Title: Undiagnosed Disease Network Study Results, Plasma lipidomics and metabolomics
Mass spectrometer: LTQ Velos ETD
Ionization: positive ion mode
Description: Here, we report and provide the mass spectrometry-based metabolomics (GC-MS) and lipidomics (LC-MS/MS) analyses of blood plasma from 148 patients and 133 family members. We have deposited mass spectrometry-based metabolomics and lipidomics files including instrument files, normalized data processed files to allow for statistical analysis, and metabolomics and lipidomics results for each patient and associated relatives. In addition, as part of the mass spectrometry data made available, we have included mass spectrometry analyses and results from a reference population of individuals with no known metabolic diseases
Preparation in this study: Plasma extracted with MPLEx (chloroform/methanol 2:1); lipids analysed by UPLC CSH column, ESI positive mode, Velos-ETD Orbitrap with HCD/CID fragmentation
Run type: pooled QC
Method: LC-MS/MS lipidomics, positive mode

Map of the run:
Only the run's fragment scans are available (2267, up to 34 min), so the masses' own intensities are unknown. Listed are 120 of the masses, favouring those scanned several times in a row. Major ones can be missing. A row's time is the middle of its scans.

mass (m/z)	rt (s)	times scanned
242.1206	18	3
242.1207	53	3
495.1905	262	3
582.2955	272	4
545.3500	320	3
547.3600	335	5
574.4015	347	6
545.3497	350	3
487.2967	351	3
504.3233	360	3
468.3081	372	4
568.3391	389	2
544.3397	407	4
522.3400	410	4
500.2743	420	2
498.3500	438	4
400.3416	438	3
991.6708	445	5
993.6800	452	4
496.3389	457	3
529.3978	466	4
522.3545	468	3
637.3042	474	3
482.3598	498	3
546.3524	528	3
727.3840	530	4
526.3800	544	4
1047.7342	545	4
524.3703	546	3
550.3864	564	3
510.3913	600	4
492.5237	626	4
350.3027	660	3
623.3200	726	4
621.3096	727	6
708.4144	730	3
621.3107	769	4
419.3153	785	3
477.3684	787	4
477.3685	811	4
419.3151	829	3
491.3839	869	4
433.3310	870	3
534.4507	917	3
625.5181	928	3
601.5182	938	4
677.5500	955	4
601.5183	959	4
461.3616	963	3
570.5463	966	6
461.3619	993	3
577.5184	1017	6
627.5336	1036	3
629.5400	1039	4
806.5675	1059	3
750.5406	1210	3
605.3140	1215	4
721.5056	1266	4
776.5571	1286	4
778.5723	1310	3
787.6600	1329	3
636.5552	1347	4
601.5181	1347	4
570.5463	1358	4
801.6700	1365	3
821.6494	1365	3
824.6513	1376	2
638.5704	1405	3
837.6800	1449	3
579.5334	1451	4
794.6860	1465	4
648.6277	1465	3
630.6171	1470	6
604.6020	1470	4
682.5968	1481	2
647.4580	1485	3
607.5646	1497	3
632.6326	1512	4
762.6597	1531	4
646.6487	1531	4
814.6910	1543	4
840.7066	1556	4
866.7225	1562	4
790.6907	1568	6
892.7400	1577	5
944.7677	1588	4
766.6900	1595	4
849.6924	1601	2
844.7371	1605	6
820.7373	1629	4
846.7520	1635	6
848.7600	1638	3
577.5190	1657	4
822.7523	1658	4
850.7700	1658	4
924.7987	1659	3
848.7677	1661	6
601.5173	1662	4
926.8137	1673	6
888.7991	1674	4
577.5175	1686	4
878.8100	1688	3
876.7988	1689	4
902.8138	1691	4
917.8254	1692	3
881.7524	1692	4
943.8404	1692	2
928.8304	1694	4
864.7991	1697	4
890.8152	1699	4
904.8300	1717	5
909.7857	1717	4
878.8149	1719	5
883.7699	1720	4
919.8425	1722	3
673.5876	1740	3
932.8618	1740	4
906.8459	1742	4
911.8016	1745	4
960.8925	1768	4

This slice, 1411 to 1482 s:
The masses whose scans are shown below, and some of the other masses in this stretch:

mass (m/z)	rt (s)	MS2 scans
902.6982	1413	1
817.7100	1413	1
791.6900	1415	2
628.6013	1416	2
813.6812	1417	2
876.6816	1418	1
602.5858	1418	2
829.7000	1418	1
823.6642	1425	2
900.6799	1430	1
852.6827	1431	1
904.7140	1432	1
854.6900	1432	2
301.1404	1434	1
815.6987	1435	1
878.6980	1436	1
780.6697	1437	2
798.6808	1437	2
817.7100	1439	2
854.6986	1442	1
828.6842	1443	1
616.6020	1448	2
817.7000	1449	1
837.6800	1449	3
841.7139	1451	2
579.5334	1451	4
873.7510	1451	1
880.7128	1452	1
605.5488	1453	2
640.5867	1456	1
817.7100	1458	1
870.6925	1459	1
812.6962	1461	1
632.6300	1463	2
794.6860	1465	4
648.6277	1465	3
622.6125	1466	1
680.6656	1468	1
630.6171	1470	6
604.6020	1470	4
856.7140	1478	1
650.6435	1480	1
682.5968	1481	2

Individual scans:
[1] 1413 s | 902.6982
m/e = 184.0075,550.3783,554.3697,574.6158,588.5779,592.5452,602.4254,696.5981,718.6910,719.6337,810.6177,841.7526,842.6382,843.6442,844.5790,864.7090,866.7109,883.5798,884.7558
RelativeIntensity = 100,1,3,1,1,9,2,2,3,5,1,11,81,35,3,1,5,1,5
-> Best ion formula, uncertain: C54H97NO7P+. This scan alone may not settle the call.

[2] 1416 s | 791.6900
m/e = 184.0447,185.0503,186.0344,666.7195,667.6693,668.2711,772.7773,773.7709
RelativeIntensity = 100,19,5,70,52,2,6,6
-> Best ion formula, uncertain: C45H94N2O6P+. The selected precursor is its M+2 isotope peak.

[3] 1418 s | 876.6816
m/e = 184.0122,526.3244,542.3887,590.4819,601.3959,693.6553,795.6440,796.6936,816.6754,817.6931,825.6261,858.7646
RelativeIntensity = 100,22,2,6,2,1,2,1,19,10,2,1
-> Best ion formula, uncertain: C52H95NO7P+. This scan alone may not settle the call.
Peak assignments: 816.6754 = C51H93O5P+•

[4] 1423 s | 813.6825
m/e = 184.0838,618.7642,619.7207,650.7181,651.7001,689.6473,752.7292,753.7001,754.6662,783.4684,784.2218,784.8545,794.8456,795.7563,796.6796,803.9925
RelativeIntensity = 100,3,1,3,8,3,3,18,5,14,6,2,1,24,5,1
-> [M+H]+ of SM 42:2;O2, C47H93N2O6P. This scan alone may not settle the call.
Peak assignments: 651.7001 = C44H91O2+ | 184.0838 = C8H12N2O3+•

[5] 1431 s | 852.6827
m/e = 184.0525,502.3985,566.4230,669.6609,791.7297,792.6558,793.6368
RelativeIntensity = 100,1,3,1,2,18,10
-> Likely the lipid PC O-42:4 (C50H94NO7P, [M+H]+). This scan alone may not settle the call.
Peak assignments: 793.6368 = C47H88NO6P+•

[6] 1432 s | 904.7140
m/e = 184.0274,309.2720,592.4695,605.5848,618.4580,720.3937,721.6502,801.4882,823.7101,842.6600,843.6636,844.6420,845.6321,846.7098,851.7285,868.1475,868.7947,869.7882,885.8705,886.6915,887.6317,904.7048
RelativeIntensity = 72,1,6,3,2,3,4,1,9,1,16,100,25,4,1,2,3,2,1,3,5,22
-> Best ion formula, uncertain: C54H99NO7P+. This scan alone may not settle the call.

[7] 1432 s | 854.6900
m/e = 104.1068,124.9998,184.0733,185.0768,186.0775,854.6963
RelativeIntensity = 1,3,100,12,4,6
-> Likely the lipid PC O-42:4 (C50H94NO7P, [M+H]+). The selected precursor is its M+2 isotope peak.

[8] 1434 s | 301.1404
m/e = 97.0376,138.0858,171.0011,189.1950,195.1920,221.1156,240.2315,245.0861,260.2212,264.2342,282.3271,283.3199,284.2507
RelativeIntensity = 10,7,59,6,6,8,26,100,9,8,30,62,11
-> Ion formula C16H22NaO4+; adduct and structure open. Another ion of the same compound would help confirm this.

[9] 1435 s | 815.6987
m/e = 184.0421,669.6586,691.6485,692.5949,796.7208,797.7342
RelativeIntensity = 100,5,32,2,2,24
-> Best ion formula, uncertain: C47H96N2O6P+.

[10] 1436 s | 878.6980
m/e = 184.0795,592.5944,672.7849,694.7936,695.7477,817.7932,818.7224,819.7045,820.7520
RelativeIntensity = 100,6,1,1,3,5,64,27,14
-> Best ion formula, uncertain: C52H97NO7P+. Much of the strong signal is not assigned to this ion.

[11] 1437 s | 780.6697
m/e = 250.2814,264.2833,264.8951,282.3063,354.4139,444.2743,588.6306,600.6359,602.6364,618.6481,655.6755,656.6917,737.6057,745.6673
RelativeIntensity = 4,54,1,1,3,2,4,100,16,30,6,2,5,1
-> Ion formula C47H90NO7+; adduct and structure open. This scan alone may not settle the call.

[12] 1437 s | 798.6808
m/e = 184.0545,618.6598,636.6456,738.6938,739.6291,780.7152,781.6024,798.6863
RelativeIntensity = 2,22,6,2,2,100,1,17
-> Ion formula C47H92NO8+; adduct and structure open. This scan alone may not settle the call. Much of the strong signal is not assigned to this ion.

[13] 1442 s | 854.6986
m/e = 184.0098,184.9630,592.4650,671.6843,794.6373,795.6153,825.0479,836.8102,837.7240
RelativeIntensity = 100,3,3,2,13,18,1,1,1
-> Best ion formula, uncertain: C50H97NO7P+. This scan alone may not settle the call. Much of the strong signal is not assigned to this ion.

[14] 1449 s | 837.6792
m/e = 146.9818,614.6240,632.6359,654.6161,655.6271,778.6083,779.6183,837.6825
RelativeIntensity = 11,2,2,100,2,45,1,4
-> Likely the lipid SM 42:1;O2 (C47H95N2O6P, [M+Na]+).
Peak assignments: 837.6825 = C47H95N2NaO6P+ (precursor) | 778.6083 = C44H86NNaO6P+ loss of C3H9N | 146.9818 = C2H5NaO4P+

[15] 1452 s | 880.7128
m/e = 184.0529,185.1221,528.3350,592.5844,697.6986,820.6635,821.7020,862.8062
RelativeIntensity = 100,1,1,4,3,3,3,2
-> A weak lead: PC 44:2, C52H100NO8P, [M+H-H2O]+.

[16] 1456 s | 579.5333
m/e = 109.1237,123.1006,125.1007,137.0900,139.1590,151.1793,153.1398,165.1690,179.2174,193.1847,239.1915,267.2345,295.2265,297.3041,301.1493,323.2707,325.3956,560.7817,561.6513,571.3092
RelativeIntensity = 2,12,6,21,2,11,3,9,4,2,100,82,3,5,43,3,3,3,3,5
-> Ion formula C37H71O4+; adduct and structure open. This scan alone may not settle the call.

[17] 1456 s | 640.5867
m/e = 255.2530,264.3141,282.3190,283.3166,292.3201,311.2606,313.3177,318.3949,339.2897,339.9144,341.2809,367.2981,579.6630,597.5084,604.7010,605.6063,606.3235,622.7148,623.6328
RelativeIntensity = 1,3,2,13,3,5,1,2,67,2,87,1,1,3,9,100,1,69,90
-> Best ion formula, uncertain: C39H78NO5+. Much of the strong signal is not assigned to this ion.

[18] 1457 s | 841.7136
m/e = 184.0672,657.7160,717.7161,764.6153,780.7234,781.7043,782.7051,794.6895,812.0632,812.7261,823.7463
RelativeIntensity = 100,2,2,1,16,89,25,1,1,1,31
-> Best ion formula, uncertain: C49H98N2O6P+.

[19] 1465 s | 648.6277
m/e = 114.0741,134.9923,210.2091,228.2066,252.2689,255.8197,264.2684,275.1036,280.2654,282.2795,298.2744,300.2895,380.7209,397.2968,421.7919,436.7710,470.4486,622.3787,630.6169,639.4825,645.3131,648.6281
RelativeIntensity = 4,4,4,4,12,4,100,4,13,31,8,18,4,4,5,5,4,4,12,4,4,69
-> [M+H]+ of Cer 18:1;O2/24:1, C42H81NO3 (rule-based lipid annotation).
Peak assignments: 648.6281 = C42H82NO3+ (precursor) | 630.6169 = C42H80NO2+ loss of H2O | 300.2895 = C18H38NO2+ | 298.2744 = C18H36NO2+ | 282.2795 = C18H36NO+ | 264.2684 = C18H34N+ | 252.2689 = C17H34N+

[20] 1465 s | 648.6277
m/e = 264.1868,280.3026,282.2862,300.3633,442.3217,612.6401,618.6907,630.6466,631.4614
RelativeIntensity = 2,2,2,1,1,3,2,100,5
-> Ion formula C42H82NO3+; adduct and structure open. This scan alone may not settle the call. Much of the strong signal is not assigned to this ion.

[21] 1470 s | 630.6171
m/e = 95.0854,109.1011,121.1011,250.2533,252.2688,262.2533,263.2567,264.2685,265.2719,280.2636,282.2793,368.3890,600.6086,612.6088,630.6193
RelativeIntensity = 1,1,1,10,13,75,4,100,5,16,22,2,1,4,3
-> Appears at about the same time as scan 19, and together they fit one molecule, C42H81NO3, as [M+H]+ there and [M+H-H2O]+ here. [M+H-H2O]+ of Cer 42:2;O2, C42H81NO3 (rule-based lipid annotation).
Peak assignments: 630.6193 = C42H80NO2+ (precursor) | 612.6088 = C42H78NO+ loss of H2O | 282.2793 = C18H36NO+ | 280.2636 = C18H34NO+ | 264.2685 = C18H34N+ | 262.2533 = C18H32N+ | 252.2688 = C17H34N+ | 250.2533 = C17H32N+

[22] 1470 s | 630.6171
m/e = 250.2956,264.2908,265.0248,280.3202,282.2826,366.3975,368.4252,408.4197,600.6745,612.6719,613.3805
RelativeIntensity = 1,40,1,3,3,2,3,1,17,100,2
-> Appears at about the same time as scan 19, and the two masses fit one molecule, C42H81NO3, as [M+H]+ there and [M+H-H2O]+ here. So this ion is probably C42H80NO2+.

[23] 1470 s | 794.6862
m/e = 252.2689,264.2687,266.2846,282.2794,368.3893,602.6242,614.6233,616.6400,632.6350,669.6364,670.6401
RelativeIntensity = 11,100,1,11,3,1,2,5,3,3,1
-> Likely formula C48H93NO8 ([M+H-H2O]+, ion C48H92NO7+).
Peak assignments: 616.6400 = C42H82NO+ | 282.2794 = C18H36NO+ | 264.2687 = C18H34N+ | 252.2689 = C17H34N+

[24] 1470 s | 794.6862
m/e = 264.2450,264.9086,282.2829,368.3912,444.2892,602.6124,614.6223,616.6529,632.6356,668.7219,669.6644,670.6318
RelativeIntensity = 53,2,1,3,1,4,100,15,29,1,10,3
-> [M+H-H2O]+ of HexCer 42:1;O2, C48H93NO8.
Peak assignments: 632.6356 = C42H82NO2+ | 614.6223 = C42H80NO+

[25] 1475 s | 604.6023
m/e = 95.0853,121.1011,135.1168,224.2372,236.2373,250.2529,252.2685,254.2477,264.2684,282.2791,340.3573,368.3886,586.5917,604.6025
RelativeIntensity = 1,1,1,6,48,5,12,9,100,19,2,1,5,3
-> Cer 40:1;O2, C40H79NO3, [M+H-H2O]+; ceramide by its class-specific fragments.
Peak assignments: 604.6025 = C40H78NO2+ (precursor) | 586.5917 = C40H76NO+ loss of H2O | 282.2791 = C18H36NO+ | 264.2684 = C18H34N+ | 254.2477 = C16H32NO+ | 252.2685 = C17H34N+ | 250.2529 = C17H32N+ | 236.2373 = C16H30N+ | 224.2372 = C15H30N+

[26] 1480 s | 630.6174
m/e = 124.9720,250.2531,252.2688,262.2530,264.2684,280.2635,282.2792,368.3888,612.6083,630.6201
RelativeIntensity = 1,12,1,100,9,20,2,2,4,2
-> This mass peaks at the same time as that of scan 19, and the two masses fit one molecule, C42H81NO3, as [M+H]+ there and [M+H-H2O]+ here. So this ion is probably C42H80NO2+.
Peak assignments: 630.6201 = C42H80NO2+ (precursor) | 612.6083 = C42H78NO+ loss of H2O | 280.2635 = C18H34NO+ | 264.2684 = C18H34N+ | 262.2530 = C18H32N+ | 250.2531 = C17H32N+

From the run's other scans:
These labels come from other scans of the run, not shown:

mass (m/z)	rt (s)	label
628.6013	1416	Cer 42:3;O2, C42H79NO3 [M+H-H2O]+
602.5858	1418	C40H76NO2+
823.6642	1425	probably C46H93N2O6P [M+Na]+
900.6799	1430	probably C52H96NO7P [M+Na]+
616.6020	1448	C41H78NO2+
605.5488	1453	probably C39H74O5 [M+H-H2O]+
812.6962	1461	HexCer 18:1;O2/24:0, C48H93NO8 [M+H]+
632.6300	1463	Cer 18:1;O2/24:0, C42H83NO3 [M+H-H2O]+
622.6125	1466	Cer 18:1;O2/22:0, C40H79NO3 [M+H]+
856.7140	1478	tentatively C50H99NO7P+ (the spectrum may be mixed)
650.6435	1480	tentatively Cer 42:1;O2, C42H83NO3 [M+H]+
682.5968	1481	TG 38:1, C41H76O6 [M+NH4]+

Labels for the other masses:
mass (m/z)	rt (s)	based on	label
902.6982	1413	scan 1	tentatively C54H97NO7P+
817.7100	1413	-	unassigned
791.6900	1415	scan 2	perhaps an isotope peak of C45H94N2O6P+
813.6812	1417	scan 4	likely SM 42:2;O2, C47H93N2O6P [M+H]+
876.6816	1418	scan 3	tentatively C52H95NO7P+
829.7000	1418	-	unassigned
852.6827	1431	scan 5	likely PC O-42:4, C50H94NO7P [M+H]+
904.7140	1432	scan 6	tentatively C54H99NO7P+
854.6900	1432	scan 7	perhaps an isotope peak of C50H95NO7P+
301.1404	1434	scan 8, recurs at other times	probably C16H22NaO4+ (perhaps background, or a peak's tail)
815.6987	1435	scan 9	tentatively C47H96N2O6P+
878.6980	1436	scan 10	tentatively C52H97NO7P+ (the spectrum may be mixed)
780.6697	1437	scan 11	probably C47H90NO7+
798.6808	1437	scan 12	probably C47H92NO8+ (the spectrum may be mixed)
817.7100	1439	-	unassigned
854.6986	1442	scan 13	tentatively C50H97NO7P+ (the spectrum may be mixed)
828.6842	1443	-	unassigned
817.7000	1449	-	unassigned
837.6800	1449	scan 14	likely SM 42:1;O2, C47H95N2O6P [M+Na]+
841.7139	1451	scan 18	tentatively C49H98N2O6P+
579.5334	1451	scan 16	probably C37H71O4+
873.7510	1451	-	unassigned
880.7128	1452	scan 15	tentatively PC 44:2, C52H100NO8P [M+H-H2O]+
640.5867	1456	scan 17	tentatively C39H78NO5+ (the spectrum may be mixed)
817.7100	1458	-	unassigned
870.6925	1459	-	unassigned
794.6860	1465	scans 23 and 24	HexCer 42:1;O2, C48H93NO8 [M+H-H2O]+
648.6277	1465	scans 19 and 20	Cer 18:1;O2/24:1, C42H81NO3 [M+H]+
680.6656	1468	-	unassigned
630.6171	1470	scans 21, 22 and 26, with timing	probably [M+H-H2O]+ of the molecule that gives 648.6277 (Cer 18:1;O2/24:1)
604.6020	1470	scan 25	Cer 40:1;O2, C40H79NO3 [M+H-H2O]+

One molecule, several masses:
- At 1465 s, 2 masses probably come from one molecule, Cer 18:1;O2/24:1 (C42H81NO3): 648.6277 [M+H]+ and 630.6171 [M+H-H2O]+.